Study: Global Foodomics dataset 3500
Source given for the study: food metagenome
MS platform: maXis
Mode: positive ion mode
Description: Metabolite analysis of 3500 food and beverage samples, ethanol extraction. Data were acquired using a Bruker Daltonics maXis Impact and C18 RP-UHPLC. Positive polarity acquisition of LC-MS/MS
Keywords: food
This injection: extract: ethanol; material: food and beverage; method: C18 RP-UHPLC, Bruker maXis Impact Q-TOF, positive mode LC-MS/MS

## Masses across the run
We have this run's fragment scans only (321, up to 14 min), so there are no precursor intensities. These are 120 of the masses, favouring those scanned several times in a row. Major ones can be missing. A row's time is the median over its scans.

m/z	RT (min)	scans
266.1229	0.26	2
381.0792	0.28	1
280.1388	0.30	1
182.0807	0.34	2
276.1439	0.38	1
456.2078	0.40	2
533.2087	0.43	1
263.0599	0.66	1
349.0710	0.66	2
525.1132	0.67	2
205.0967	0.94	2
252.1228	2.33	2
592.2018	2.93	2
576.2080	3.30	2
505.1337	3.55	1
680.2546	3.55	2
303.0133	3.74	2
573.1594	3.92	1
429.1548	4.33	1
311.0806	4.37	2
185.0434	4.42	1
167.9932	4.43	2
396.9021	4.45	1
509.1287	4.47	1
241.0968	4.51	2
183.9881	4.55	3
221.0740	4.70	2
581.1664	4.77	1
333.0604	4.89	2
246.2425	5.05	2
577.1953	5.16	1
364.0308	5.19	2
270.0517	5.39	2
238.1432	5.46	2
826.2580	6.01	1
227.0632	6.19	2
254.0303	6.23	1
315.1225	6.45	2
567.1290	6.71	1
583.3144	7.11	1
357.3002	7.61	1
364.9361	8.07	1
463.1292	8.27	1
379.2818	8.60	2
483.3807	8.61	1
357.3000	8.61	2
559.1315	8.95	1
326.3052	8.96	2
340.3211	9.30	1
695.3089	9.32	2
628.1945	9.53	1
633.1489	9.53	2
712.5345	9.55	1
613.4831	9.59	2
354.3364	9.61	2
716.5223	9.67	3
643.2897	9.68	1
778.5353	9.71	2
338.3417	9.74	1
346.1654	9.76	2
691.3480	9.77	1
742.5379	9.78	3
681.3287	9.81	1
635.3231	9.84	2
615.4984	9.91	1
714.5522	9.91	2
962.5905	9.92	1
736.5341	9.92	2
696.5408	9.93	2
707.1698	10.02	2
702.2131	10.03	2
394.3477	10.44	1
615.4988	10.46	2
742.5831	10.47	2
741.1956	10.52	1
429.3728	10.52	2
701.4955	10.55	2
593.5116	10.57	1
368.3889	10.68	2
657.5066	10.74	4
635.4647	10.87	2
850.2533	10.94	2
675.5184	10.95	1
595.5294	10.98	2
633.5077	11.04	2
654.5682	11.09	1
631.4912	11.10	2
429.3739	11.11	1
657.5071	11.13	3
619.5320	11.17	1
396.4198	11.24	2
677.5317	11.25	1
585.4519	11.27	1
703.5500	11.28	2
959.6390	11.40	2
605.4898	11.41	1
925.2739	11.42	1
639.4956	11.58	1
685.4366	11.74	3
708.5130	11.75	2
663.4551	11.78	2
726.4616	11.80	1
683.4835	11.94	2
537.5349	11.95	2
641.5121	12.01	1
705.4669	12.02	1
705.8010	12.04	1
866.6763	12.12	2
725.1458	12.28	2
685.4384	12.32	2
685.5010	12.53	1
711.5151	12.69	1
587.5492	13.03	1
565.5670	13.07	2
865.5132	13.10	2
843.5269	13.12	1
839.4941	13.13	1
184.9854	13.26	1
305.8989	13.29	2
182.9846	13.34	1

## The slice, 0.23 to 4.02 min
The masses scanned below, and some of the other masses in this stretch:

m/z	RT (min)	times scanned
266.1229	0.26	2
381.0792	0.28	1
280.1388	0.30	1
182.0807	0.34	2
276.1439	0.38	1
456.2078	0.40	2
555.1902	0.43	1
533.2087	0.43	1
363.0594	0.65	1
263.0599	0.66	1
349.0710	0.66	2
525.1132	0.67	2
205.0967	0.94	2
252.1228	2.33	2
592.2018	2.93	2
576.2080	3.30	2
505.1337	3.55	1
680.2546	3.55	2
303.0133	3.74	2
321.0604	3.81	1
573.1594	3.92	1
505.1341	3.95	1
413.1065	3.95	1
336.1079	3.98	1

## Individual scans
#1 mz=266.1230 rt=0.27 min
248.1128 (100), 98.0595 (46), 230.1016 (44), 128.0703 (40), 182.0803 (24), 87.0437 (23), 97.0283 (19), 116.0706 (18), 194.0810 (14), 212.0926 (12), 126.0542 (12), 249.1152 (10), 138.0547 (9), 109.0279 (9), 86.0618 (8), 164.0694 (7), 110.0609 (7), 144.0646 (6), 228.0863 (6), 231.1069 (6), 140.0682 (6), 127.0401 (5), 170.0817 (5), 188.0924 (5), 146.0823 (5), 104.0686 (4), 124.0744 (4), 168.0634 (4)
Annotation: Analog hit: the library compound | O=CC(NCC(O)C(O)CO)C(O)C(O)C(O)CO | [M+H]+ | delta -18.0106 | -H2O. Ion formula C10H20NO7+. Treat the relationship as a lead only.
Annotated peaks: 248.1128 C10H18NO6+ loss of H2O; 230.1016 C10H16NO5+ loss of 2 H2O; 212.0926 C10H14NO4+ loss of 3 H2O; 194.0810 C10H12NO3+; 188.0924 C8H14NO4+ loss of C2H6O3; 182.0803 C9H12NO3+; 170.0817 C8H12NO3+; 164.0694 C9H10NO2+; 144.0646 C6H10NO3+ loss of C4H10O4; 138.0547 C7H8NO2+; 128.0703 C6H10NO2+ loss of C4H10O5; 126.0542 C6H8NO2+; 116.0706 C5H10NO2+ loss of C5H10O5; 110.0609 C6H8NO+; 109.0279 C6H5O2+; 98.0595 C5H8NO+ loss of C5H12O6; 97.0283 C5H5O2+; 87.0437 C4H7O2+ loss of C6H13NO5

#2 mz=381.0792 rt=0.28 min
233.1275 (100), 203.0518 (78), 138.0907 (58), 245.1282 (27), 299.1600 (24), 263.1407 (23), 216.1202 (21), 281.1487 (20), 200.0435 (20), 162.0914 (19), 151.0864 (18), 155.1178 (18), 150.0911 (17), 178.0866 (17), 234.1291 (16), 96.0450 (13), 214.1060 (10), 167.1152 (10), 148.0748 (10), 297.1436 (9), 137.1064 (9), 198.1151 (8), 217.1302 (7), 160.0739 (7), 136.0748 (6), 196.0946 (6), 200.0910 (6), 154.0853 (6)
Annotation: The ion is C15H18NaO10+. A better scan would help confirm this. Some main peaks are unassigned, so the spectrum may be mixed.

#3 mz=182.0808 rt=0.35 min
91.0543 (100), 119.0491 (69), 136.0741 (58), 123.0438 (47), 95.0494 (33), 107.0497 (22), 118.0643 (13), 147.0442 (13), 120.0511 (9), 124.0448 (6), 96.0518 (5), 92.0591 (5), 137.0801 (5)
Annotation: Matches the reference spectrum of Tyrosine. Formula C9H11NO3, ion [M+H]+, structure NC(Cc1ccc(O)cc1)C(=O)O. Isomers are not excluded. Compound class: Organic acids and derivatives / Carboxylic acids and derivatives.
Annotated peaks: 147.0442 C9H7O2+ loss of H2O + NH3; 123.0438 C7H7O2+ loss of C2H5NO; 119.0491 C8H7O+ loss of CH5NO2; 118.0643 C8H8N+ loss of CH2O2 + H2O; 95.0494 C6H7O+ loss of C3H5NO2; 91.0543 C7H7+ benzyl/tropylium

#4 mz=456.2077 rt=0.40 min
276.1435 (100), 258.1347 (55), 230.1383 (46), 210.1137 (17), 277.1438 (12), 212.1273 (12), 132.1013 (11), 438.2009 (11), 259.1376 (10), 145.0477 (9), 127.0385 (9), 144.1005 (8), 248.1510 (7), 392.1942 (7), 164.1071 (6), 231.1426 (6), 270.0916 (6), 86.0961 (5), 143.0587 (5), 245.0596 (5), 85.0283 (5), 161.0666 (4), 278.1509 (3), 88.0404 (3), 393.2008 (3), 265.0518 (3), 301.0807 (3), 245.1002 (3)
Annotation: C18H34NO12+; most likely C18H33NO12 as [M+H]+. No structure assigned. (p = 0.98).
Annotated peaks: 277.1438 C16H21O4+; 276.1435 C12H22NO6+ loss of C6H12O6; 258.1347 C12H20NO5+ loss of C6H14O7; 245.0596 C17H9O2+; 230.1383 C11H20NO4+; 212.1273 C11H18NO3+; 164.1071 C10H14NO+; 132.1013 C6H14NO2+; 127.0385 C6H7O3+; 86.0961 C5H12N+; 85.0283 C4H5O2+
Ranked candidates for C18H33NO12 [M+H]+: 23% CC(C)CC(NCC1(O)OCC(O)C(OC2OC(CO)C(O)C(O)C2O)C1O)C(=O)O; 13% CC(C)CC(NCC1(O)OC(CO)C(OC2OC(CO)C(O)C(O)C2O)C1O)C(=O)O; 64% none of these

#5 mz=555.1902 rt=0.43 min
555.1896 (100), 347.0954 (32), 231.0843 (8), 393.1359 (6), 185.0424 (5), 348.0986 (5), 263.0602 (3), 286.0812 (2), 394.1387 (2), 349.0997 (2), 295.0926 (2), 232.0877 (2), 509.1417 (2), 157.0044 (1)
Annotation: C20H36NaO16+; most likely C20H36O16 as [M+Na]+. No structure assigned. (p = 0.94). Class: Organooxygen compounds.
Annotated peaks: 555.1896 C20H36NaO16+ precursor; 393.1359 C14H26NaO11+ loss of C6H10O5; 347.0954 C12H20NaO10+; 263.0602 C6H15O11+; 231.0843 C8H16NaO6+; 185.0424 C6H10NaO5+

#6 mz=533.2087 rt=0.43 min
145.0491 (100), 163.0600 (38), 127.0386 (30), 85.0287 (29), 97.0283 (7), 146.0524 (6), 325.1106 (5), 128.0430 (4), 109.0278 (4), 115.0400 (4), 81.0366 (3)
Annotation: Appears at about the same time as scan 5, and together they fit one molecule, C20H36O16, as [M+Na]+ there and [M+H]+ here. That would make the ion C20H37O16+.
Annotated peaks: 325.1106 C12H21O10+; 163.0600 C6H11O5+; 145.0491 C6H9O4+; 127.0386 C6H7O3+; 97.0283 C5H5O2+; 85.0287 C4H5O2+
Ranked candidates for C20H36O16 [M+H]+: 17% Polygalactan, COC1OC(CO)C(OC2OC(CO)C(OC3OC(CO)C(OC)C(O)C3O)C(O)C2O)C(O)C1O; 5% COC1C(O)C(O)OC(CO)C1OC1OC(CO)C(OC2OC(CO)C(O)C(O)C2O)C(OC)C1O; 3% COC1OC(COC2OC(CO)C(O)C(O)C2O)C(OC2OC(CO)C(OC)C(O)C2O)C(O)C1O; 75% none of these

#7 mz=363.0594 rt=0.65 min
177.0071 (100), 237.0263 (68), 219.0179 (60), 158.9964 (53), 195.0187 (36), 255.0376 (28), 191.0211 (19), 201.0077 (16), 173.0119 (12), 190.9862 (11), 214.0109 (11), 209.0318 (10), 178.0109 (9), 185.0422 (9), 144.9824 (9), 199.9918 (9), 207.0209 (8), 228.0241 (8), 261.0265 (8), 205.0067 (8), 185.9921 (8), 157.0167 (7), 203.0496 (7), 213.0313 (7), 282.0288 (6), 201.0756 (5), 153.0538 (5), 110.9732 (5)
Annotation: Likely metal adduct ion. A better scan would help confirm this. (p = 0.73)

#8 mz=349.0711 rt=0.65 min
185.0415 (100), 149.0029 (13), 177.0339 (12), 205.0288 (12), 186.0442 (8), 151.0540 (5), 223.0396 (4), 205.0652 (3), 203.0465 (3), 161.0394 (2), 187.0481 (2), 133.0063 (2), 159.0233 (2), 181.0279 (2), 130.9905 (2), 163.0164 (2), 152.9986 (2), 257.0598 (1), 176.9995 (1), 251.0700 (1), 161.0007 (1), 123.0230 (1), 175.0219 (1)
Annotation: Not annotated.

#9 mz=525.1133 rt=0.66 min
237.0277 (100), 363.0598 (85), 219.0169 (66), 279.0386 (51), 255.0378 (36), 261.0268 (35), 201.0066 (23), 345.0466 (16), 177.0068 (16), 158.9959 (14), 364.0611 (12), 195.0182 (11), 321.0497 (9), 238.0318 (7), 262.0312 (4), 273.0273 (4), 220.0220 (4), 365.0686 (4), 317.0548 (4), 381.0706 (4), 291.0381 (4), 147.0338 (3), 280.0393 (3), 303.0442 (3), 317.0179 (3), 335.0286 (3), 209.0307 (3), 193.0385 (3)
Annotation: Formula candidates: C21H27NaO12P+, score 0.11. Neutral losses: C6H10O5 to 363.0598, C12H20O10 to 201.0066.

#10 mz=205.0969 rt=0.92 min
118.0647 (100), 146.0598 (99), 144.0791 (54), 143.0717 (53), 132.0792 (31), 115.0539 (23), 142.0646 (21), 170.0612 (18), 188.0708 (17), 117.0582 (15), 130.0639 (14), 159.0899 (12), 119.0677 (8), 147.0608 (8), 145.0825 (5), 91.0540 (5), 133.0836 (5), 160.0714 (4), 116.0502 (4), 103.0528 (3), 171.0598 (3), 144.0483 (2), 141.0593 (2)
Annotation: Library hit: Tryptophan; C11H12N2O2; [M+H]+; C(=O)(O)C(N)Cc1c[nH]c2ccccc12. Compound class: Organoheterocyclic compounds / Indoles and derivatives.
Annotated peaks: 188.0708 C11H10NO2+ loss of NH3; 146.0598 C9H8NO+ loss of C2H5NO; 143.0717 C10H9N+•; 142.0646 C10H8N+ loss of CH5NO2; 130.0639 C9H8N+ indolylmethyl (quinolinium); 118.0647 C8H8N+ loss of C3H5NO2; 115.0539 C9H7+ loss of C2H6N2O2; 91.0540 C7H7+ loss of C4H6N2O2

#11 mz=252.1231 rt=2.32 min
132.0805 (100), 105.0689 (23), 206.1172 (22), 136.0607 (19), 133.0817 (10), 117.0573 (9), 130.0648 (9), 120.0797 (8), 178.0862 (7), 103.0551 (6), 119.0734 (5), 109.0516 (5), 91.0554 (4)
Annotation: C13H18NO4+; most likely C13H17NO4 as [M+H]+. No structure assigned. (p = 0.98). Class: Carboxylic acids and derivatives.
Annotated peaks: 206.1172 C12H16NO2+ loss of CH2O2; 178.0862 C10H12NO2+ loss of C3H6O2; 136.0607 C4H10NO4+ loss of C9H8; 132.0805 C9H10N+ loss of C4H8O4; 130.0648 C9H8N+ loss of C4H10O4; 120.0797 C8H10N+ loss of C5H8O4; 105.0689 C8H9+ loss of C5H9NO4
Ranked candidates for C13H17NO4 [M+H]+: 21% 2-[(2-ethoxy-2-oxoethyl)amino]-3-phenylpropanoic acid, CCOC(=O)CNC(Cc1ccccc1)C(=O)O; 79% none of these

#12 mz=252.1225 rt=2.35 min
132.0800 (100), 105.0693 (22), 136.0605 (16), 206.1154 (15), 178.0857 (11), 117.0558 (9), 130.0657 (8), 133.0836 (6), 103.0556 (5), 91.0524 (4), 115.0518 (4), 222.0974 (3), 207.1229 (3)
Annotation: C13H18NO4+; most likely C13H17NO4 as [M+H]+. No structure assigned. (p = 0.98). Class: Carboxylic acids and derivatives.
Annotated peaks: 178.0857 C10H12NO2+ loss of C3H6O2; 136.0605 C4H10NO4+ loss of C9H8; 132.0800 C9H10N+ loss of C4H8O4; 130.0657 C9H8N+ loss of C4H10O4; 105.0693 C8H9+ loss of C5H9NO4
Ranked candidates for C13H17NO4 [M+H]+: 21% 2-[(2-ethoxy-2-oxoethyl)amino]-3-phenylpropanoic acid, CCOC(=O)CNC(Cc1ccccc1)C(=O)O; 79% none of these

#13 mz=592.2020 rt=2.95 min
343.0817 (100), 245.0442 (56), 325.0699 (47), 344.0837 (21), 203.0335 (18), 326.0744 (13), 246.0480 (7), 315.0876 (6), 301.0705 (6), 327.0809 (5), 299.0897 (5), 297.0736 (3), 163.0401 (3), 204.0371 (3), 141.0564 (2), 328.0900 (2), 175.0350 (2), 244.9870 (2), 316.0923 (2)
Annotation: Best ion formula, uncertain: C28H34NO13+. (p = 0.63).
Annotated peaks: 343.0817 C18H15O7+; 325.0699 C18H13O6+; 301.0705 C16H13O6+; 299.0897 C17H15O5+; 245.0442 C13H9O5+; 203.0335 C11H7O4+

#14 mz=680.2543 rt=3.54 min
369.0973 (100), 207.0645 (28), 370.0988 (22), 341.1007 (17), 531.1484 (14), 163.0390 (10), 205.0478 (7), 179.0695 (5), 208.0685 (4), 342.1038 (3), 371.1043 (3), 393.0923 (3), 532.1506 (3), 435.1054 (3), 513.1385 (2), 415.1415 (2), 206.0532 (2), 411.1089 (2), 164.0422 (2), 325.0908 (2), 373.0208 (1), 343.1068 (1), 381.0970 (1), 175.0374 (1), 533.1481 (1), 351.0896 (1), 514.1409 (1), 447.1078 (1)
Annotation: Best ion formula, uncertain: C32H42NO15+. (p = 0.79).
Annotated peaks: 531.1484 C26H27O12+ loss of C6H15NO3; 369.0973 C20H17O7+; 341.1007 C19H17O6+; 207.0645 C11H11O4+; 205.0478 C11H9O4+; 179.0695 C10H11O3+; 163.0390 C9H7O3+

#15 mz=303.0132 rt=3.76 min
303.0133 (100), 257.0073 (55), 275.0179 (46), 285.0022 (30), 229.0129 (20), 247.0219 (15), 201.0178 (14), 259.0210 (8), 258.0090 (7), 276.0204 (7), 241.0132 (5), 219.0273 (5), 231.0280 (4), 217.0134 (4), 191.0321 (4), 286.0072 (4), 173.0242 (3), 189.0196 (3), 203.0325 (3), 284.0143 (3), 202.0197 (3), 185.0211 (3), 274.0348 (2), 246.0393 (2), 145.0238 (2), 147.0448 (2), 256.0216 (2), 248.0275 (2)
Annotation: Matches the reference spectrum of Ellagic acid. Formula C14H6O8, ion [M+H]+, structure Oc1cc2c(=O)oc3c(O)c(O)cc4c(=O)oc(c1O)c2c34. A positional isomer or stereoisomer could give the same spectrum. Class: Tannins.
Annotated peaks: 303.0133 C14H7O8+ precursor; 275.0179 C13H7O7+ loss of CO; 247.0219 C12H7O6+ loss of C2O2; 231.0280 C12H7O5+ loss of C2O3; 219.0273 C11H7O5+ loss of C3O3; 203.0325 C11H7O4+ loss of C3O4

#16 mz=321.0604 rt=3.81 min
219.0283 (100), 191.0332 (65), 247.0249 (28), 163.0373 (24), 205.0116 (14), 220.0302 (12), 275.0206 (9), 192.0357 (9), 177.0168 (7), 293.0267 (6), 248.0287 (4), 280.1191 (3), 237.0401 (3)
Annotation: C15H13O8+; most likely C15H12O8 as [M+H]+. No structure assigned. (p = 0.94).
Annotated peaks: 293.0267 C13H9O8+ loss of C2H4; 219.0283 C11H7O5+ loss of C4H6O3; 191.0332 C10H7O4+ loss of C5H6O4; 177.0168 C9H5O4+ loss of C6H8O4
Ranked candidates for C15H12O8 [M+H]+: 26% CCOC(=O)C1CC(=O)c2oc(=O)c3cc(O)c(O)c(O)c3c21; 16% CCOC(=O)C1Cc2c(oc(=O)c3cc(O)c(O)c(O)c23)C1=O; 16% CCOC(=O)Cc1c2c3c(cc(O)c(O)c3oc1=O)C(=O)OC2; 42% none of these

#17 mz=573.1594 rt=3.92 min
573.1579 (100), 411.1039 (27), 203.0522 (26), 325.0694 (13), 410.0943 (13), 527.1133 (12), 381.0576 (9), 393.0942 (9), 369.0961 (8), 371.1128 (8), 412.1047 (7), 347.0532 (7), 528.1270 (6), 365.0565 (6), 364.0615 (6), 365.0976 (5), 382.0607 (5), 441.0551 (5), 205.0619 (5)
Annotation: Neutral losses: C6H10O5 to 411.1039, C6H12O6 to 393.0942.

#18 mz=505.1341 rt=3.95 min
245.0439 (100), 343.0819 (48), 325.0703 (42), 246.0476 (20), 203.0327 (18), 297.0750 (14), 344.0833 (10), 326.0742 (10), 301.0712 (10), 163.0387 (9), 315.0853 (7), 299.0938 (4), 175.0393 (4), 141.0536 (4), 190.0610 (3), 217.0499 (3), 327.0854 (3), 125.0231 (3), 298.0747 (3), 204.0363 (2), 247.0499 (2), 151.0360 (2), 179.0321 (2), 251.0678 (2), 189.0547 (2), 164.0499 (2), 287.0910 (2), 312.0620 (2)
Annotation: Best ion formula, uncertain: C24H25O12+. (p = 0.56).
Annotated peaks: 343.0819 C18H15O7+ loss of C6H10O5; 325.0703 C18H13O6+ loss of C6H12O6; 315.0853 C17H15O6+ loss of C7H10O6; 301.0712 C16H13O6+; 297.0750 C17H13O5+; 245.0439 C13H9O5+; 203.0327 C11H7O4+; 175.0393 C10H7O3+; 163.0387 C9H7O3+

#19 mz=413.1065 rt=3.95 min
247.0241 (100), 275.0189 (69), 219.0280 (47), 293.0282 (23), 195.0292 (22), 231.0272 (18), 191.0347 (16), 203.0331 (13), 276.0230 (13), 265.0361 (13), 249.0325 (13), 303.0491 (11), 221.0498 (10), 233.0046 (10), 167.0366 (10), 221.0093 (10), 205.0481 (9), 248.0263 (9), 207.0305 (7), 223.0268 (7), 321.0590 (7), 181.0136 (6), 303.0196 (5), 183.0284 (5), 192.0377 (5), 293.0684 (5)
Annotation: C18H21O11+; most likely C18H20O11 as [M+H]+. No structure assigned. (p = 0.74).
Annotated peaks: 321.0590 C15H13O8+ loss of C3H8O3; 303.0491 C15H11O7+; 293.0282 C13H9O8+ loss of C5H12O3; 247.0241 C12H7O6+ loss of C6H14O5; 231.0272 C12H7O5+ loss of C6H14O6; 219.0280 C11H7O5+ loss of C7H14O6; 205.0481 C11H9O4+; 203.0331 C11H7O4+; 195.0292 C9H7O5+; 191.0347 C10H7O4+; 183.0284 C8H7O5+; 181.0136 C8H5O5+
Ranked candidates for C18H20O11 [M+H]+: 32% CCOC(=O)C(CC(=O)O)C1c2c(cc(O)c(O)c2O)C(=O)OC1C(=O)OCC; 16% CCOC(=O)CC(C(=O)O)C1c2c(cc(O)c(O)c2O)C(=O)OC1C(=O)OCC; 52% none of these

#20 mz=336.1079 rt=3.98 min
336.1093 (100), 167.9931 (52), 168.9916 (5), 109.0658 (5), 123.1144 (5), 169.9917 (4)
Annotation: Best ion formula, uncertain: C17H22NO2S2+. (p = 0.68). Class: Benzothiazoles.
Annotated peaks: 336.1093 C17H22NO2S2+ precursor; 167.9931 C7H6NS2+ loss of C10H16O2
Ranked candidates for C17H21NO2S2 [M+H]+: 33% CC(=CCSc1nc2ccccc2s1)C1OCC(C)(C)CO1; 67% none of these

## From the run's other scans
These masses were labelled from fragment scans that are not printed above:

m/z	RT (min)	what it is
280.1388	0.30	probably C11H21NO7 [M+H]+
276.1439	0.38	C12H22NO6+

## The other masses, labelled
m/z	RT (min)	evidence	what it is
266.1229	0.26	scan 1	C10H20NO7+
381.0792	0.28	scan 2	probably C15H18NaO10+ (the spectrum may be mixed)
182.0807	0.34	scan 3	putatively Tyrosine, C9H11NO3 [M+H]+
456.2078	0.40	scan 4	probably C18H33NO12 [M+H]+
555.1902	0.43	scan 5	probably C20H36O16 [M+Na]+
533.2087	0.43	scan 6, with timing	probably [M+H]+ of the molecule that gives 555.1902 (C20H36O16)
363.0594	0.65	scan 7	probably a metal adduct ion
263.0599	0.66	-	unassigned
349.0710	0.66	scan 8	unassigned
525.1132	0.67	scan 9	unassigned
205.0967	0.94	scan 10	putatively Tryptophan, C11H12N2O2 [M+H]+
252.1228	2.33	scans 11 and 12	probably C13H17NO4 [M+H]+
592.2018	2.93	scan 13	tentatively C28H34NO13+
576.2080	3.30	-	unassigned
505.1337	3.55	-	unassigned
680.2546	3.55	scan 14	tentatively C32H42NO15+
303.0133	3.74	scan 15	putatively Ellagic acid, C14H6O8 [M+H]+
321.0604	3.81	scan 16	probably C15H12O8 [M+H]+
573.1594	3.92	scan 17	unassigned
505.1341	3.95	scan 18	tentatively C24H25O12+
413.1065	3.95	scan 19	probably C18H20O11 [M+H]+
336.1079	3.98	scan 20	tentatively C17H22NO2S2+

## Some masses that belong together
- At 0.43 min, 2 masses probably come from one molecule, C20H36O16: 555.1902 [M+Na]+ and 533.2087 [M+H]+.